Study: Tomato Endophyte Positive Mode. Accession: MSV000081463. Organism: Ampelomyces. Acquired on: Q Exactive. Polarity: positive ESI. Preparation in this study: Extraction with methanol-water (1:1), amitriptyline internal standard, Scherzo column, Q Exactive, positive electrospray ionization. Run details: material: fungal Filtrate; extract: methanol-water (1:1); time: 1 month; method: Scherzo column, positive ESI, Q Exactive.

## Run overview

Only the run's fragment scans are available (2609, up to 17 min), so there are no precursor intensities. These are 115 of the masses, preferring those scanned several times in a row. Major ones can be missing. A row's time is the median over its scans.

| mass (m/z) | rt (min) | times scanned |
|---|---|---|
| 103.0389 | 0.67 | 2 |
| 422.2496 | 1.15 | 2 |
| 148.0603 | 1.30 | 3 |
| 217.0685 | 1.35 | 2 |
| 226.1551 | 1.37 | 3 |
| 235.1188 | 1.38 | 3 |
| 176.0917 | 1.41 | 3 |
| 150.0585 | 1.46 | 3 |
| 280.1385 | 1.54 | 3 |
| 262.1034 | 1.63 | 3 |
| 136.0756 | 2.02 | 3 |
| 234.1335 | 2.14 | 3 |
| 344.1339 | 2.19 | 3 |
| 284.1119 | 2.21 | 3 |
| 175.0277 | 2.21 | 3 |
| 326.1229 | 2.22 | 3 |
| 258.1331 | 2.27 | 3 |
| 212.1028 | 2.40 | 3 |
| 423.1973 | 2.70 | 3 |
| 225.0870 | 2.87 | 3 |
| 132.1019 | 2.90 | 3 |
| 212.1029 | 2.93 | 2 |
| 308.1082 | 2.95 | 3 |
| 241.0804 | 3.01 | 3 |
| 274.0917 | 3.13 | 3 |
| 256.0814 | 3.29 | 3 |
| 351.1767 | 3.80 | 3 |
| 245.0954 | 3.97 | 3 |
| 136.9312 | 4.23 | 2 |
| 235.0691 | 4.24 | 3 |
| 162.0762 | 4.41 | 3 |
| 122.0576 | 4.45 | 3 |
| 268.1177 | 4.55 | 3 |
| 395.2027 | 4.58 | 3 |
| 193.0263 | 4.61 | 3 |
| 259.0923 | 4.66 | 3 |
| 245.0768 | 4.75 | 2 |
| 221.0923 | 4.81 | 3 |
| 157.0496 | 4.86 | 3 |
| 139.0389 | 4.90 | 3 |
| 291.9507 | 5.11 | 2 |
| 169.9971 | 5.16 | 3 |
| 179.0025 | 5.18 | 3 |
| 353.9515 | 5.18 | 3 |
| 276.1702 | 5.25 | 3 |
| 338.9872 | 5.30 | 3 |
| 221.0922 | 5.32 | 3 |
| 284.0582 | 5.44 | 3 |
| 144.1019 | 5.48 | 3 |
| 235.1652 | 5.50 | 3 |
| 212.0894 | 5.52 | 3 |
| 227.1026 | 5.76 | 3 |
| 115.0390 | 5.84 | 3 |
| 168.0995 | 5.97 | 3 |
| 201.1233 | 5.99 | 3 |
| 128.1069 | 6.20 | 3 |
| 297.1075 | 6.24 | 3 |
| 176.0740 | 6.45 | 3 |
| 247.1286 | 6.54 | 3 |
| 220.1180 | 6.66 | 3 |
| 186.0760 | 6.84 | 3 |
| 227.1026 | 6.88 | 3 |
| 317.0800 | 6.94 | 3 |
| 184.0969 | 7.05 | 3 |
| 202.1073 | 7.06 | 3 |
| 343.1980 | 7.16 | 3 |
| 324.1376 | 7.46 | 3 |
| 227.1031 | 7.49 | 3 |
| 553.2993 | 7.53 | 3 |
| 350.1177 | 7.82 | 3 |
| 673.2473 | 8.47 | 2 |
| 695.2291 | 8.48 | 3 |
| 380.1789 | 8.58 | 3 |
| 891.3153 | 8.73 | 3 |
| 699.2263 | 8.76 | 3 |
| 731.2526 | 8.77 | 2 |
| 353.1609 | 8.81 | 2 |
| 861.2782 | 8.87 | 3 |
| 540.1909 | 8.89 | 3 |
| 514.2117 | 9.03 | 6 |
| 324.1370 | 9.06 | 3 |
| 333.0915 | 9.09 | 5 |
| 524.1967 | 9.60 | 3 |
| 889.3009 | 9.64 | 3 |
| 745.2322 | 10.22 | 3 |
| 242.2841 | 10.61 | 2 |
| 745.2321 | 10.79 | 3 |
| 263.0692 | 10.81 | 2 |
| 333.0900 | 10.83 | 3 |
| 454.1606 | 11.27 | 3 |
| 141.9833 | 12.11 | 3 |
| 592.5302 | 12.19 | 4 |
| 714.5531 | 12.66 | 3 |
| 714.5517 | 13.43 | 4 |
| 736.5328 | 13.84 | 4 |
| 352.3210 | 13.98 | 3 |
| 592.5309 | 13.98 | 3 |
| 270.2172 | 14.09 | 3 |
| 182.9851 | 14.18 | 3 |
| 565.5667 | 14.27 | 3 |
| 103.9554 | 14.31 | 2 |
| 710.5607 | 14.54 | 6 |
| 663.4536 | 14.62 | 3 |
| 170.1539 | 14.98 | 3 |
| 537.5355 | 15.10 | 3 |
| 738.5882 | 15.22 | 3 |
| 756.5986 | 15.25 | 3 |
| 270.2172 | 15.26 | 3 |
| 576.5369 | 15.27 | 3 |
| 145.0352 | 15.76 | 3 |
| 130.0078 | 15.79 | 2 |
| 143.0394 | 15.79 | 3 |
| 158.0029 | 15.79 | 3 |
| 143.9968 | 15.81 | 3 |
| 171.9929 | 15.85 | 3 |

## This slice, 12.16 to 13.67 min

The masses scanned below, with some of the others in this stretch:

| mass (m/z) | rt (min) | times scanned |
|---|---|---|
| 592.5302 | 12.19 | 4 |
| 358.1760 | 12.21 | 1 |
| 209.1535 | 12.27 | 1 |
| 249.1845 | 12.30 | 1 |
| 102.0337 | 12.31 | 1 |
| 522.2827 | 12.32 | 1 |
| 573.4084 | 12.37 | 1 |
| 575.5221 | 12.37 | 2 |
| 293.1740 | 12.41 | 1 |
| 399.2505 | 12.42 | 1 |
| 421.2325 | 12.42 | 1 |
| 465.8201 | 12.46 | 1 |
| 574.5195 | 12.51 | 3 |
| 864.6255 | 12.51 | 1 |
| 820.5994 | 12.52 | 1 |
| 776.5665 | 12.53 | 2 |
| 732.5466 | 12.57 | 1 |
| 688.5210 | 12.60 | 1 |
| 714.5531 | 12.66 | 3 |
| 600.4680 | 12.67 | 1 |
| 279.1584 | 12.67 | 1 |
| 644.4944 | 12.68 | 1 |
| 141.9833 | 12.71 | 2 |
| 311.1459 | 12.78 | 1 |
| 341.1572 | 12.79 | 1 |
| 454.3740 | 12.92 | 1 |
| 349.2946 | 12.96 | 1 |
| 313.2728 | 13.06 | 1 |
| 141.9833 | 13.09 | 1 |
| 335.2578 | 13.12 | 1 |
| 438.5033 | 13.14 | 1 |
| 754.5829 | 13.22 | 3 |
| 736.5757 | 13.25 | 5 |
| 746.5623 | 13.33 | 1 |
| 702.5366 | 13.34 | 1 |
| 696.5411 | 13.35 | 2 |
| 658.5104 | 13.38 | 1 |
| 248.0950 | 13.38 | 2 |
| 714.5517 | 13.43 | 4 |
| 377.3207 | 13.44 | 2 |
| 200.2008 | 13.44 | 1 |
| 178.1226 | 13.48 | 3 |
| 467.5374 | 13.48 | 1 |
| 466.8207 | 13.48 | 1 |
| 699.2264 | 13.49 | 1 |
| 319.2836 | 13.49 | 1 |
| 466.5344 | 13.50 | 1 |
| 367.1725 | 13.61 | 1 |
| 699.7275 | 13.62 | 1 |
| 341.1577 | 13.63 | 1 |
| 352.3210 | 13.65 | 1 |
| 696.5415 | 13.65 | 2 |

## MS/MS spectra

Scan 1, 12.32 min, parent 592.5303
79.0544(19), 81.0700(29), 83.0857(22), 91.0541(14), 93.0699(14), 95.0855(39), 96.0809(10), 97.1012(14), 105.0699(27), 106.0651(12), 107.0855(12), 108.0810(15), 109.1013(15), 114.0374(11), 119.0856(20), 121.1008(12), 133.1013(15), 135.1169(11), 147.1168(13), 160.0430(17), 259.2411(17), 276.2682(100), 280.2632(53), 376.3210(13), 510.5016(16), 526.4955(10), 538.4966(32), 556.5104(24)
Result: Ion formula probably C37H70NO4+.
Fragment ions: 79.0544 C6H7+; 81.0700 C6H9+; 83.0857 C6H11+; 91.0541 C7H7+; 93.0699 C7H9+; 95.0855 C7H11+; 96.0809 C6H10N+; 97.1012 C7H13+; 105.0699 C8H9+; 106.0651 C7H8N+; 107.0855 C8H11+; 108.0810 C7H10N+; 109.1013 C8H13+; 119.0856 C9H11+; 121.1008 C9H13+; 133.1013 C10H13+; 135.1169 C10H15+; 147.1168 C11H15+; 259.2411 C19H31+; 276.2682 C19H34N+; 280.2632 C18H34NO+; 376.3210 C24H42NO2+; 538.4966 C37H64NO+ loss of 3 H2O; 556.5104 C37H66NO2+ loss of 2 H2O

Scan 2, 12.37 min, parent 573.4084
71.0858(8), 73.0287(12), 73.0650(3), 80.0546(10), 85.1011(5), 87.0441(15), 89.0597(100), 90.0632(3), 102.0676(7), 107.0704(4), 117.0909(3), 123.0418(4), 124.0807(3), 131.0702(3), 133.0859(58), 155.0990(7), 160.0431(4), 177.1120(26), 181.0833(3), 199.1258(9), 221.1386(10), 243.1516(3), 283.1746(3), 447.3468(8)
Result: By mass alone: 133.0859 C6H13O3+, 89.0597 C4H9O2+, 87.0441 C4H7O2+, 73.0287 C3H5O2+, 71.0858 C5H11+.

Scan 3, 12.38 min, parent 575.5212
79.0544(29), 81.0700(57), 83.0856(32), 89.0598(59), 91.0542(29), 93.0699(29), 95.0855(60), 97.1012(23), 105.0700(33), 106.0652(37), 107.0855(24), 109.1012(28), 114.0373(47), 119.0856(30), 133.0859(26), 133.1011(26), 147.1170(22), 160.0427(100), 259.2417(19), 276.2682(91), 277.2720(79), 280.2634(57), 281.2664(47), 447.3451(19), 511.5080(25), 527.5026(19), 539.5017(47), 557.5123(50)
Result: Ion formula probably C37H68NO3+. The selected precursor is its M+1 isotope peak.

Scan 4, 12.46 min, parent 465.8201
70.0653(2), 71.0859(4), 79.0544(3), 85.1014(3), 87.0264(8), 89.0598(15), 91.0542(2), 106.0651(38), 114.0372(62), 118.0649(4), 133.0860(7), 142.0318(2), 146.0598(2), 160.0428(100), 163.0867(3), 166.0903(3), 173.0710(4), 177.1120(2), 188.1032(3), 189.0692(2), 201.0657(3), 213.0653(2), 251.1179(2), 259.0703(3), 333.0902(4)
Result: By mass alone: 133.0860 C6H13O3+, 106.0651 C7H8N+, 89.0598 C4H9O2+.

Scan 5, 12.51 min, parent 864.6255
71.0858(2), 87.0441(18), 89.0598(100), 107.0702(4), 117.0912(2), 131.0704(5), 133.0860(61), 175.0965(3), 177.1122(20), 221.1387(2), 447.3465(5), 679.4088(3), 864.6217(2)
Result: Likely formula C42H86O16 ([M+NH4]+, ion C42H90NO16+). Likely class: Organooxygen compounds.
Fragment ions: 87.0441 C4H7O2+; 89.0598 C4H9O2+; 107.0702 C4H11O3+; 131.0704 C6H11O3+; 133.0860 C6H13O3+; 177.1122 C8H17O4+; 447.3465 C28H47O4+; 864.6217 C42H90NO16+ precursor

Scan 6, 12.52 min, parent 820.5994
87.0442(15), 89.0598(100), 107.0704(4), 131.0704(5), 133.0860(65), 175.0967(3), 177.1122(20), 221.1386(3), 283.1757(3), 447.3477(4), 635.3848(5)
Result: By mass alone: 133.0860 C6H13O3+, 131.0704 C6H11O3+, 89.0598 C4H9O2+, 87.0442 C4H7O2+.

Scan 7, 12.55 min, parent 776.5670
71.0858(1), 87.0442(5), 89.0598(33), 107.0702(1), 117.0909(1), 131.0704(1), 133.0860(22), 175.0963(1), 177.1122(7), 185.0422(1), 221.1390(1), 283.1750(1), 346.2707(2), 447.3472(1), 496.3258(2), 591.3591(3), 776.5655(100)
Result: By mass alone: 133.0860 C6H13O3+, 89.0598 C4H9O2+, 87.0442 C4H7O2+.

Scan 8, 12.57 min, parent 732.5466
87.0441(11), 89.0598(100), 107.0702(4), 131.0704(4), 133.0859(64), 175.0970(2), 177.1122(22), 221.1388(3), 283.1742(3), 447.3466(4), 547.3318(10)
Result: Tentatively CCCCCCCCCCCCOCCOCCOCCOCCOCCOCCOCCOCCOCCOCCOCCOCCO or a related isomer (C36H74O13, [M+NH4]+). Likely class: Organooxygen compounds.
Fragment ions: 87.0441 C4H7O2+; 89.0598 C4H9O2+; 107.0702 C4H11O3+; 133.0859 C6H13O3+; 177.1122 C8H17O4+; 547.3318 C24H51O13+ loss of C12H27N
Possible structures for C36H74O13 [M+NH4]+ (probability): CCCCCCCCCCCCOCCOCCOCCOCCOCCOCCOCCOCCOCCOCCOCCOCCO: 32%; something else: 68%

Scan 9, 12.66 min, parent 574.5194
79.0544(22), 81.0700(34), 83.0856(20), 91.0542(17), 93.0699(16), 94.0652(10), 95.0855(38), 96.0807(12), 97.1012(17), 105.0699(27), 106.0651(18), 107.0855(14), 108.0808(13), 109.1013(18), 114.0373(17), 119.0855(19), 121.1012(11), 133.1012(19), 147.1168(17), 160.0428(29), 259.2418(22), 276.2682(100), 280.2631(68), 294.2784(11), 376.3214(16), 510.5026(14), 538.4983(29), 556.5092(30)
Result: Likely the lipid Cer 37:4;O2 (C37H67NO3, [M+H]+).
Fragment ions: 79.0544 C6H7+; 81.0700 C6H9+; 83.0856 C6H11+; 91.0542 C7H7+; 93.0699 C7H9+; 94.0652 C6H8N+; 95.0855 C7H11+; 96.0807 C6H10N+; 97.1012 C7H13+; 105.0699 C8H9+; 106.0651 C7H8N+; 107.0855 C8H11+; 108.0808 C7H10N+; 109.1013 C8H13+; 119.0855 C9H11+; 121.1012 C9H13+; 133.1012 C10H13+; 147.1168 C11H15+; 259.2418 C19H31+; 276.2682 C19H34N+; 280.2631 C18H34NO+; 294.2784 C19H36NO+; 376.3214 C24H42NO2+ loss of C13H26O; 510.5026 C36H64N+ loss of CH2O2 + H2O; 538.4983 C37H64NO+ loss of 2 H2O; 556.5092 C37H66NO2+ loss of H2O

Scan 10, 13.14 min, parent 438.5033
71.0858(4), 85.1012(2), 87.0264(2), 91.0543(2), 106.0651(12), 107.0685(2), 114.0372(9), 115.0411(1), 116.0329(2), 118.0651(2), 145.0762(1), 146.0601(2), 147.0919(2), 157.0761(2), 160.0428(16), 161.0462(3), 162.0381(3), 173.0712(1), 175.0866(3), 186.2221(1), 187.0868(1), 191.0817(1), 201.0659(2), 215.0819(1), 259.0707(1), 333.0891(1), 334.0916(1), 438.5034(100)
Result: By mass alone: 157.0761 C10H9N2+, 147.0919 C9H11N2+, 145.0762 C9H9N2+, 118.0651 C8H8N+, 106.0651 C7H8N+, 91.0543 C7H7+, 85.1012 C6H13+, 71.0858 C5H11+.

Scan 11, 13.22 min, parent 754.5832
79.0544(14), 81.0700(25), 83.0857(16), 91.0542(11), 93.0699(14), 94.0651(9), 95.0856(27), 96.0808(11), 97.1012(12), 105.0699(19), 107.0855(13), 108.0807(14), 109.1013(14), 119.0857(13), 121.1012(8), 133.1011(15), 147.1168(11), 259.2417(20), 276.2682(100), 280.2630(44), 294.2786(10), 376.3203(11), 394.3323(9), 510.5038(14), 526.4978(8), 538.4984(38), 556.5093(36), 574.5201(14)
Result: Likely formula C43H79NO9 ([M+H]+, ion C43H80NO9+).
Fragment ions: 79.0544 C6H7+; 81.0700 C6H9+; 83.0857 C6H11+; 91.0542 C7H7+; 93.0699 C7H9+; 94.0651 C6H8N+; 95.0856 C7H11+; 96.0808 C6H10N+; 97.1012 C7H13+; 105.0699 C8H9+; 107.0855 C8H11+; 108.0807 C7H10N+; 109.1013 C8H13+; 119.0857 C9H11+; 121.1012 C9H13+; 133.1011 C10H13+; 147.1168 C11H15+; 259.2417 C19H31+; 276.2682 C19H34N+; 280.2630 C18H34NO+; 294.2786 C19H36NO+; 376.3203 C24H42NO2+; 394.3323 C24H44NO3+; 510.5038 C36H64N+; 526.4978 C36H64NO+; 556.5093 C37H66NO2+ loss of C6H14O7; 574.5201 C37H68NO3+ loss of C6H12O6

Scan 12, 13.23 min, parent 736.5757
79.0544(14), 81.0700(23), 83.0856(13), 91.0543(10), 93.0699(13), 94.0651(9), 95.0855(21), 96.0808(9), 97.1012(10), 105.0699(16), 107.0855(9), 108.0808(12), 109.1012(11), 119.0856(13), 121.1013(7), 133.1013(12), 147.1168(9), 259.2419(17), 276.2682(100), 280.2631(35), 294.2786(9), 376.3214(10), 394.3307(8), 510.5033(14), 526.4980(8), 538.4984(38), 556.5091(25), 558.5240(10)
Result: Likely formula C43H77NO8 ([M+H]+, ion C43H78NO8+).
Fragment ions: 79.0544 C6H7+; 81.0700 C6H9+; 83.0856 C6H11+; 91.0543 C7H7+; 93.0699 C7H9+; 94.0651 C6H8N+; 95.0855 C7H11+; 96.0808 C6H10N+; 97.1012 C7H13+; 105.0699 C8H9+; 107.0855 C8H11+; 108.0808 C7H10N+; 109.1012 C8H13+; 119.0856 C9H11+; 121.1013 C9H13+; 133.1013 C10H13+; 147.1168 C11H15+; 259.2419 C19H31+; 276.2682 C19H34N+; 280.2631 C18H34NO+; 294.2786 C19H36NO+; 376.3214 C24H42NO2+; 394.3307 C24H44NO3+; 510.5033 C36H64N+; 526.4980 C36H64NO+; 538.4984 C37H64NO+ loss of C6H14O7; 556.5091 C37H66NO2+ loss of C6H12O6; 558.5240 C37H68NO2+ loss of C6H10O6

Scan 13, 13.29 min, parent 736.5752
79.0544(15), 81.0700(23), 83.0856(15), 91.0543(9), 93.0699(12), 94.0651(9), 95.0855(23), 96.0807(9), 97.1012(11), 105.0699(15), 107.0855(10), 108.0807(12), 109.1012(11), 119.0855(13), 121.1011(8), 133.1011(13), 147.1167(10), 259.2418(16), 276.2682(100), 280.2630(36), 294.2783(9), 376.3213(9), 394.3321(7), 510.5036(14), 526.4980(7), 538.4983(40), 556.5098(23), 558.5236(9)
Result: Likely formula C43H77NO8 ([M+H]+, ion C43H78NO8+).
Fragment ions: 79.0544 C6H7+; 81.0700 C6H9+; 83.0856 C6H11+; 91.0543 C7H7+; 93.0699 C7H9+; 94.0651 C6H8N+; 95.0855 C7H11+; 96.0807 C6H10N+; 97.1012 C7H13+; 105.0699 C8H9+; 107.0855 C8H11+; 108.0807 C7H10N+; 109.1012 C8H13+; 119.0855 C9H11+; 121.1011 C9H13+; 133.1011 C10H13+; 147.1167 C11H15+; 259.2418 C19H31+; 276.2682 C19H34N+; 280.2630 C18H34NO+; 294.2783 C19H36NO+; 376.3213 C24H42NO2+; 394.3321 C24H44NO3+; 510.5036 C36H64N+; 526.4980 C36H64NO+; 538.4983 C37H64NO+ loss of C6H14O7; 556.5098 C37H66NO2+ loss of C6H12O6; 558.5236 C37H68NO2+ loss of C6H10O6

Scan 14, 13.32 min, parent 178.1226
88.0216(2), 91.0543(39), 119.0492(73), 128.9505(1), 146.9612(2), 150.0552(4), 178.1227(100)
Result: Ion formula C11H16NO+; adduct and structure open.
Fragment ions: 91.0543 C7H7+ loss of C4H9NO; 119.0492 C8H7O+ loss of C3H9N; 178.1227 C11H16NO+ precursor
Possible structures for C11H16NO [M]+ (probability): [(E)-2-(4-hydroxyphenyl)ethenyl]-trimethylazanium, C[N+](C)(C)C=Cc1ccc(O)cc1: 12%; trimethyl(phenacyl)azanium, C[N+](C)(C)CC(=O)c1ccccc1: 10%; trimethyl-(4-methylbenzoyl)azanium, Cc1ccc(C(=O)[N+](C)(C)C)cc1: 6%; (2-formylphenyl)methyl-trimethylazanium, C[N+](C)(C)Cc1ccccc1C=O: 5%; something else: 67%

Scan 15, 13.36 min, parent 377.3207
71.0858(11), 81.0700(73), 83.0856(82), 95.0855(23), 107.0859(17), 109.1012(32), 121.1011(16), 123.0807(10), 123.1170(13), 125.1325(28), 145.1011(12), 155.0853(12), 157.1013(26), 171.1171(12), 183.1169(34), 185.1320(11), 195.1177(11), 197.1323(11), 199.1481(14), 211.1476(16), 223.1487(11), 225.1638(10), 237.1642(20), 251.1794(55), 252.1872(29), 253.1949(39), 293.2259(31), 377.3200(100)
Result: Ion formula C28H41+; adduct and structure open. Likely class: Steroids and steroid derivatives.
Fragment ions: 71.0858 C5H11+; 81.0700 C6H9+; 83.0856 C6H11+; 95.0855 C7H11+; 107.0859 C8H11+; 109.1012 C8H13+; 121.1011 C9H13+; 123.1170 C9H15+; 125.1325 C9H17+; 145.1011 C11H13+; 155.0853 C12H11+; 157.1013 C12H13+; 171.1171 C13H15+; 183.1169 C14H15+ loss of C14H26; 185.1320 C14H17+ loss of C14H24; 195.1177 C15H15+ loss of C13H26; 197.1323 C15H17+ loss of C13H24; 199.1481 C15H19+ loss of C13H22; 211.1476 C16H19+ loss of C12H22; 223.1487 C17H19+ loss of C11H22; 225.1638 C17H21+ loss of C11H20; 237.1642 C18H21+ loss of C10H20; 251.1794 C19H23+ loss of C9H18; 252.1872 C19H24+•; 253.1949 C19H25+ loss of C9H16; 293.2259 C22H29+ loss of C6H12; 377.3200 C28H41+ precursor
Possible structures (probability): CC(C)C(C)C=CC(C)C1CCC2C3=CC=C4C=CCCC4(C)C3=CCC21C as [M+H]+: 10%; 1alpha-hydroxyvitamin D2, C=C1C(=CC=C2CCCC3(C)C2CCC3C(C)C=CC(C)C(C)C)CC(O)CC1O as [M+H-2H2O]+: 3%; something else: 87%

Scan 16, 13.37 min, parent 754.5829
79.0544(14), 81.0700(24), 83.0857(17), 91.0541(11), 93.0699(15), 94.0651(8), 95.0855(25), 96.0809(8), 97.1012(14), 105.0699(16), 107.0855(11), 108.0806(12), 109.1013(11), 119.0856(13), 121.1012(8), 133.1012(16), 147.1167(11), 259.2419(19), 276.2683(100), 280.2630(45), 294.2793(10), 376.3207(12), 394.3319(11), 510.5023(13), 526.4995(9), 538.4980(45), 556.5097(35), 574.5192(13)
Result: Likely formula C43H79NO9 ([M+H]+, ion C43H80NO9+).
Fragment ions: 79.0544 C6H7+; 81.0700 C6H9+; 83.0857 C6H11+; 91.0541 C7H7+; 93.0699 C7H9+; 94.0651 C6H8N+; 95.0855 C7H11+; 96.0809 C6H10N+; 97.1012 C7H13+; 105.0699 C8H9+; 107.0855 C8H11+; 108.0806 C7H10N+; 109.1013 C8H13+; 119.0856 C9H11+; 121.1012 C9H13+; 133.1012 C10H13+; 147.1167 C11H15+; 259.2419 C19H31+; 276.2683 C19H34N+; 280.2630 C18H34NO+; 294.2793 C19H36NO+; 376.3207 C24H42NO2+; 394.3319 C24H44NO3+; 510.5023 C36H64N+; 526.4995 C36H64NO+; 556.5097 C37H66NO2+ loss of C6H14O7; 574.5192 C37H68NO3+ loss of C6H12O6

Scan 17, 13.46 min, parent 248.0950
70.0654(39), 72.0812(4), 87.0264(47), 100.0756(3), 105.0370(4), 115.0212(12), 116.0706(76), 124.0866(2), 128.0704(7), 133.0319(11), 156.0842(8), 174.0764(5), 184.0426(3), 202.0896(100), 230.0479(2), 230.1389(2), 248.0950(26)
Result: Likely formula C10H17NO4S ([M+H]+, ion C10H18NO4S+). Likely class: Carboxylic acids and derivatives.
Fragment ions: 70.0654 C4H8N+ loss of C6H10O4S; 72.0812 C4H10N+ loss of C6H8O4S; 87.0264 C4H7S+ loss of C6H11NO4; 115.0212 C5H7OS+ loss of C5H11NO3; 116.0706 C5H10NO2+ loss of C5H8O2S; 128.0704 C6H10NO2+ loss of C4H8O2S; 133.0319 C5H9O2S+ loss of C5H9NO2; 156.0842 C8H14NS+ loss of C2H4O4; 174.0764 C7H12NO4+ loss of C3H6S; 202.0896 C9H16NO2S+ loss of CH2O2; 248.0950 C10H18NO4S+ precursor

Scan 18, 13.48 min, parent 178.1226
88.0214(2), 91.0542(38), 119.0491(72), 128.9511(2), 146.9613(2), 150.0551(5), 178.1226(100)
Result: Ion formula C11H16NO+; adduct and structure open.
Fragment ions: 91.0542 C7H7+ loss of C4H9NO; 119.0491 C8H7O+ loss of C3H9N; 178.1226 C11H16NO+ precursor
Possible structures for C11H16NO [M]+ (probability): [(E)-2-(4-hydroxyphenyl)ethenyl]-trimethylazanium, C[N+](C)(C)C=Cc1ccc(O)cc1: 12%; trimethyl(phenacyl)azanium, C[N+](C)(C)CC(=O)c1ccccc1: 10%; trimethyl-(4-methylbenzoyl)azanium, Cc1ccc(C(=O)[N+](C)(C)C)cc1: 6%; (2-formylphenyl)methyl-trimethylazanium, C[N+](C)(C)Cc1ccccc1C=O: 5%; something else: 67%

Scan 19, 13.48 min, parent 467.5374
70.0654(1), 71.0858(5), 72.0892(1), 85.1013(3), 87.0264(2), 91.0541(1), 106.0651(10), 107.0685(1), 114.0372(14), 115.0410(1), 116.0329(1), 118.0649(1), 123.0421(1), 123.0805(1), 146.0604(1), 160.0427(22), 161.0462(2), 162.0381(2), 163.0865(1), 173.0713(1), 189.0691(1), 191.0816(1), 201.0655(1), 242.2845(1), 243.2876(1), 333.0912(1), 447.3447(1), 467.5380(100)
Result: By mass alone: 106.0651 C7H8N+, 85.1013 C6H13+, 71.0858 C5H11+.

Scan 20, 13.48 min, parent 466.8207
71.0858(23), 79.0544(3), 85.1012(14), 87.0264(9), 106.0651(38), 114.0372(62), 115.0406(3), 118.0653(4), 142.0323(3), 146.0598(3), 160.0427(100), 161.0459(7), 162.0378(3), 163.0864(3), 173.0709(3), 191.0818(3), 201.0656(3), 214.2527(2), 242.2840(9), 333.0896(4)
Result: By mass alone: 106.0651 C7H8N+, 85.1012 C6H13+, 71.0858 C5H11+.

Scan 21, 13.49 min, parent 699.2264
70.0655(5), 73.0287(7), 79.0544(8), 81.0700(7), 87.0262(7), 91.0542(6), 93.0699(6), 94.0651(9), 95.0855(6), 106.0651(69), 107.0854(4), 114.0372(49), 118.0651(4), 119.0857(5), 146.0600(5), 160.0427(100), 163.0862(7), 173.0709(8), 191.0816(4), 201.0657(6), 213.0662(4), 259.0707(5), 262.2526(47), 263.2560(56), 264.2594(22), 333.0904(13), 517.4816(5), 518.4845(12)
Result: Ion formula C32H39N6O8S2+; adduct and structure open.
Fragment ions: 70.0655 C4H8N+; 73.0287 C3H5O2+; 79.0544 C6H7+; 81.0700 C6H9+; 87.0262 C4H7S+; 91.0542 C7H7+; 93.0699 C7H9+; 94.0651 C6H8N+; 95.0855 C7H11+; 106.0651 C7H8N+; 107.0854 C8H11+; 114.0372 C5H8NS+; 118.0651 C8H8N+; 119.0857 C9H11+; 146.0600 C9H8NO+; 160.0427 C6H10NO2S+; 163.0862 C9H11N2O+; 173.0709 C10H9N2O+; 191.0816 C10H11N2O2+; 262.2526 C18H32N+
Possible structures (probability): Ampicillin, CC1(C)SC2C(NC(=O)C(N)c3ccccc3)C(=O)N2C1C(=O)O as [2M+H]+: 28%; CC1(C)SC(C(NC(=O)C(N)c2ccccc2)C(=O)NC(C(=O)NC2C(=O)N3C2SC(C)(C)C3C(=O)O)c2ccccc2)NC1C(=O)O as [M+H]+: 24%; CC1(C)SC(C2NC(=O)C(c3ccccc3)NC2=O)NC1C(=O)O as [2M+H]+: 3%; something else: 45%

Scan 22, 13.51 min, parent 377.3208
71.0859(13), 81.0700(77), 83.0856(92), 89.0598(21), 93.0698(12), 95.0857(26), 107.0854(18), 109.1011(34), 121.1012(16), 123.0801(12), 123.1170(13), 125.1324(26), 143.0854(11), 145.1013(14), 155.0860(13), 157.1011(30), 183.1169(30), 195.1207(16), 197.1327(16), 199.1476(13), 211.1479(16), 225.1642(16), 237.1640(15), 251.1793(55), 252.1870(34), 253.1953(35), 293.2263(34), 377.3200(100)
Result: Ion formula C28H41+; adduct and structure open. Likely class: Steroids and steroid derivatives.
Fragment ions: 71.0859 C5H11+; 81.0700 C6H9+; 83.0856 C6H11+; 93.0698 C7H9+; 95.0857 C7H11+; 107.0854 C8H11+; 109.1011 C8H13+; 121.1012 C9H13+; 123.1170 C9H15+; 125.1324 C9H17+; 143.0854 C11H11+; 145.1013 C11H13+; 155.0860 C12H11+; 157.1011 C12H13+; 183.1169 C14H15+ loss of C14H26; 197.1327 C15H17+ loss of C13H24; 199.1476 C15H19+ loss of C13H22; 211.1479 C16H19+ loss of C12H22; 225.1642 C17H21+ loss of C11H20; 237.1640 C18H21+ loss of C10H20; 251.1793 C19H23+ loss of C9H18; 252.1870 C19H24+•; 253.1953 C19H25+ loss of C9H16; 293.2263 C22H29+ loss of C6H12; 377.3200 C28H41+ precursor
Possible structures (probability): CC(C)C(C)C=CC(C)C1CCC2C3=CC=C4C=CCCC4(C)C3=CCC21C as [M+H]+: 10%; 1alpha-hydroxyvitamin D2, C=C1C(=CC=C2CCCC3(C)C2CCC3C(C)C=CC(C)C(C)C)CC(O)CC1O as [M+H-2H2O]+: 3%; something else: 87%

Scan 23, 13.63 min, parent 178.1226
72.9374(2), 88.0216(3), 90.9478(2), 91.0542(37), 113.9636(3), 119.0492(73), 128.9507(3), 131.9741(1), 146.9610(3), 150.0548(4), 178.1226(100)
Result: Ion formula C11H16NO+; adduct and structure open.
Fragment ions: 91.0542 C7H7+ loss of C4H9NO; 119.0492 C8H7O+ loss of C3H9N; 178.1226 C11H16NO+ precursor
Possible structures for C11H16NO [M]+ (probability): trimethyl(phenacyl)azanium, C[N+](C)(C)CC(=O)c1ccccc1: 51%; something else: 49%

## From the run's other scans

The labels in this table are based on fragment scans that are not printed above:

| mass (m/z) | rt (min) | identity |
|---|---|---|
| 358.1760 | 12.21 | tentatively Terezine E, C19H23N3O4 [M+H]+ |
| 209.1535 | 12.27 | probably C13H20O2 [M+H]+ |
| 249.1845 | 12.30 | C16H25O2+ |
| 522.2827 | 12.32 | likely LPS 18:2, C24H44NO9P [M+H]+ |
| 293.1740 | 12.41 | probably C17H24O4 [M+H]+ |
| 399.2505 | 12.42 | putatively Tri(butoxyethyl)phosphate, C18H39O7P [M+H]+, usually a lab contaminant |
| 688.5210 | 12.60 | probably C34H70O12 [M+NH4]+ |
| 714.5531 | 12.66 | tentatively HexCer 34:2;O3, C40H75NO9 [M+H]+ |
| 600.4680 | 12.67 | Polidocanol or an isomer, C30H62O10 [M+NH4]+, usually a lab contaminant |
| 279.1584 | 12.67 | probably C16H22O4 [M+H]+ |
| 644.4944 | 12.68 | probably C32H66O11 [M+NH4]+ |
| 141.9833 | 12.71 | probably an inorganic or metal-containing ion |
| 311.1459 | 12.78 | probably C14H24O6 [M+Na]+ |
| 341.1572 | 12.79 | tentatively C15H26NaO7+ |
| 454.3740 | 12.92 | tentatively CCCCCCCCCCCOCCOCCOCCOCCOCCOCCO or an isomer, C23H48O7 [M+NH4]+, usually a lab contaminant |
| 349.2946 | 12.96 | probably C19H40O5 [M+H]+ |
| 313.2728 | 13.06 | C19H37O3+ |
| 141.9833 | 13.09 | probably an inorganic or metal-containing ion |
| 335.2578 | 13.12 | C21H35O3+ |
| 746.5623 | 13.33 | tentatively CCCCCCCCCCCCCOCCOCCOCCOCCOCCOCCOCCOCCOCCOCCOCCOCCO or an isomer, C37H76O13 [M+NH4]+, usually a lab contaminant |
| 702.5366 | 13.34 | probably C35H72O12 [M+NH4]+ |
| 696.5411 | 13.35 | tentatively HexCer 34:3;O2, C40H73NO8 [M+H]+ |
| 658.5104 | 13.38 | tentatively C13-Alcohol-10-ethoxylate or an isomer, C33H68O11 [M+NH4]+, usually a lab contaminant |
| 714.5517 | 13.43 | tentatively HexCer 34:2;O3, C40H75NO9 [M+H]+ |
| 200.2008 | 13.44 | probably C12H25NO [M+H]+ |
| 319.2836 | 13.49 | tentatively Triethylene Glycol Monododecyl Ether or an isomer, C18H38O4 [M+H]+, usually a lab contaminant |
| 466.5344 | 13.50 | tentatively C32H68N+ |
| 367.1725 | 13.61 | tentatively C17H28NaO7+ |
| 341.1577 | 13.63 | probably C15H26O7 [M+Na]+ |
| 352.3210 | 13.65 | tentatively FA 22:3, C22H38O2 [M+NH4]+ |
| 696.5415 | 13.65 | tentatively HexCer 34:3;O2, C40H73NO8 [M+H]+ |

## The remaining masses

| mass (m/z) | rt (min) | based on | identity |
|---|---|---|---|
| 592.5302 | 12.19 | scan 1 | tentatively C37H70NO4+ |
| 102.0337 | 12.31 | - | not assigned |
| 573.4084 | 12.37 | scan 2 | not assigned |
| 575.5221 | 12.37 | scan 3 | perhaps an isotope peak of C37H68NO3+ |
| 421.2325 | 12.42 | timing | probably [M+Na]+ of the molecule that gives 399.2505 (putatively Tri(butoxyethyl)phosphate), usually a lab contaminant |
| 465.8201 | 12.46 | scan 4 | not assigned |
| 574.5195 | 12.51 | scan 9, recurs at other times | likely Cer 37:4;O2, C37H67NO3 [M+H]+ (perhaps background, or a peak's tail) |
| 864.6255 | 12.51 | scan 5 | probably C42H86O16 [M+NH4]+ |
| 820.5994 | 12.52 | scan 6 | not assigned |
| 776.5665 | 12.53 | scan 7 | not assigned |
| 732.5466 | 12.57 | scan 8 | tentatively CCCCCCCCCCCCOCCOCCOCCOCCOCCOCCOCCOCCOCCOCCOCCOCCO or an isomer, C36H74O13 [M+NH4]+, usually a lab contaminant |
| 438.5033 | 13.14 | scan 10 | not assigned |
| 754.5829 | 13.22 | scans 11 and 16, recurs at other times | probably C43H79NO9 [M+H]+ (perhaps background, or a peak's tail) |
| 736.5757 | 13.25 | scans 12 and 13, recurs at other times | probably C43H77NO8 [M+H]+ (perhaps background, or a peak's tail) |
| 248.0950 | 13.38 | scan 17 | probably C10H17NO4S [M+H]+ |
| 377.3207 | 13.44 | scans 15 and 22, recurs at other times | C28H41+ (perhaps background, or a peak's tail) |
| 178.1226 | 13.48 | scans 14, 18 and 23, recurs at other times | C11H16NO+ (perhaps background, or a peak's tail) |
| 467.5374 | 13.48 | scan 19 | not assigned |
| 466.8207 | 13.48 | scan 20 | not assigned |
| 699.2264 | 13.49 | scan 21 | C32H39N6O8S2+ |
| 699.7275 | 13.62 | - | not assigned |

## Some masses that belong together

- At 12.42 min, 2 masses probably come from one molecule, putatively Tri(butoxyethyl)phosphate (C18H39O7P), usually a lab contaminant: 399.2505 [M+H]+ and 421.2325 [M+Na]+.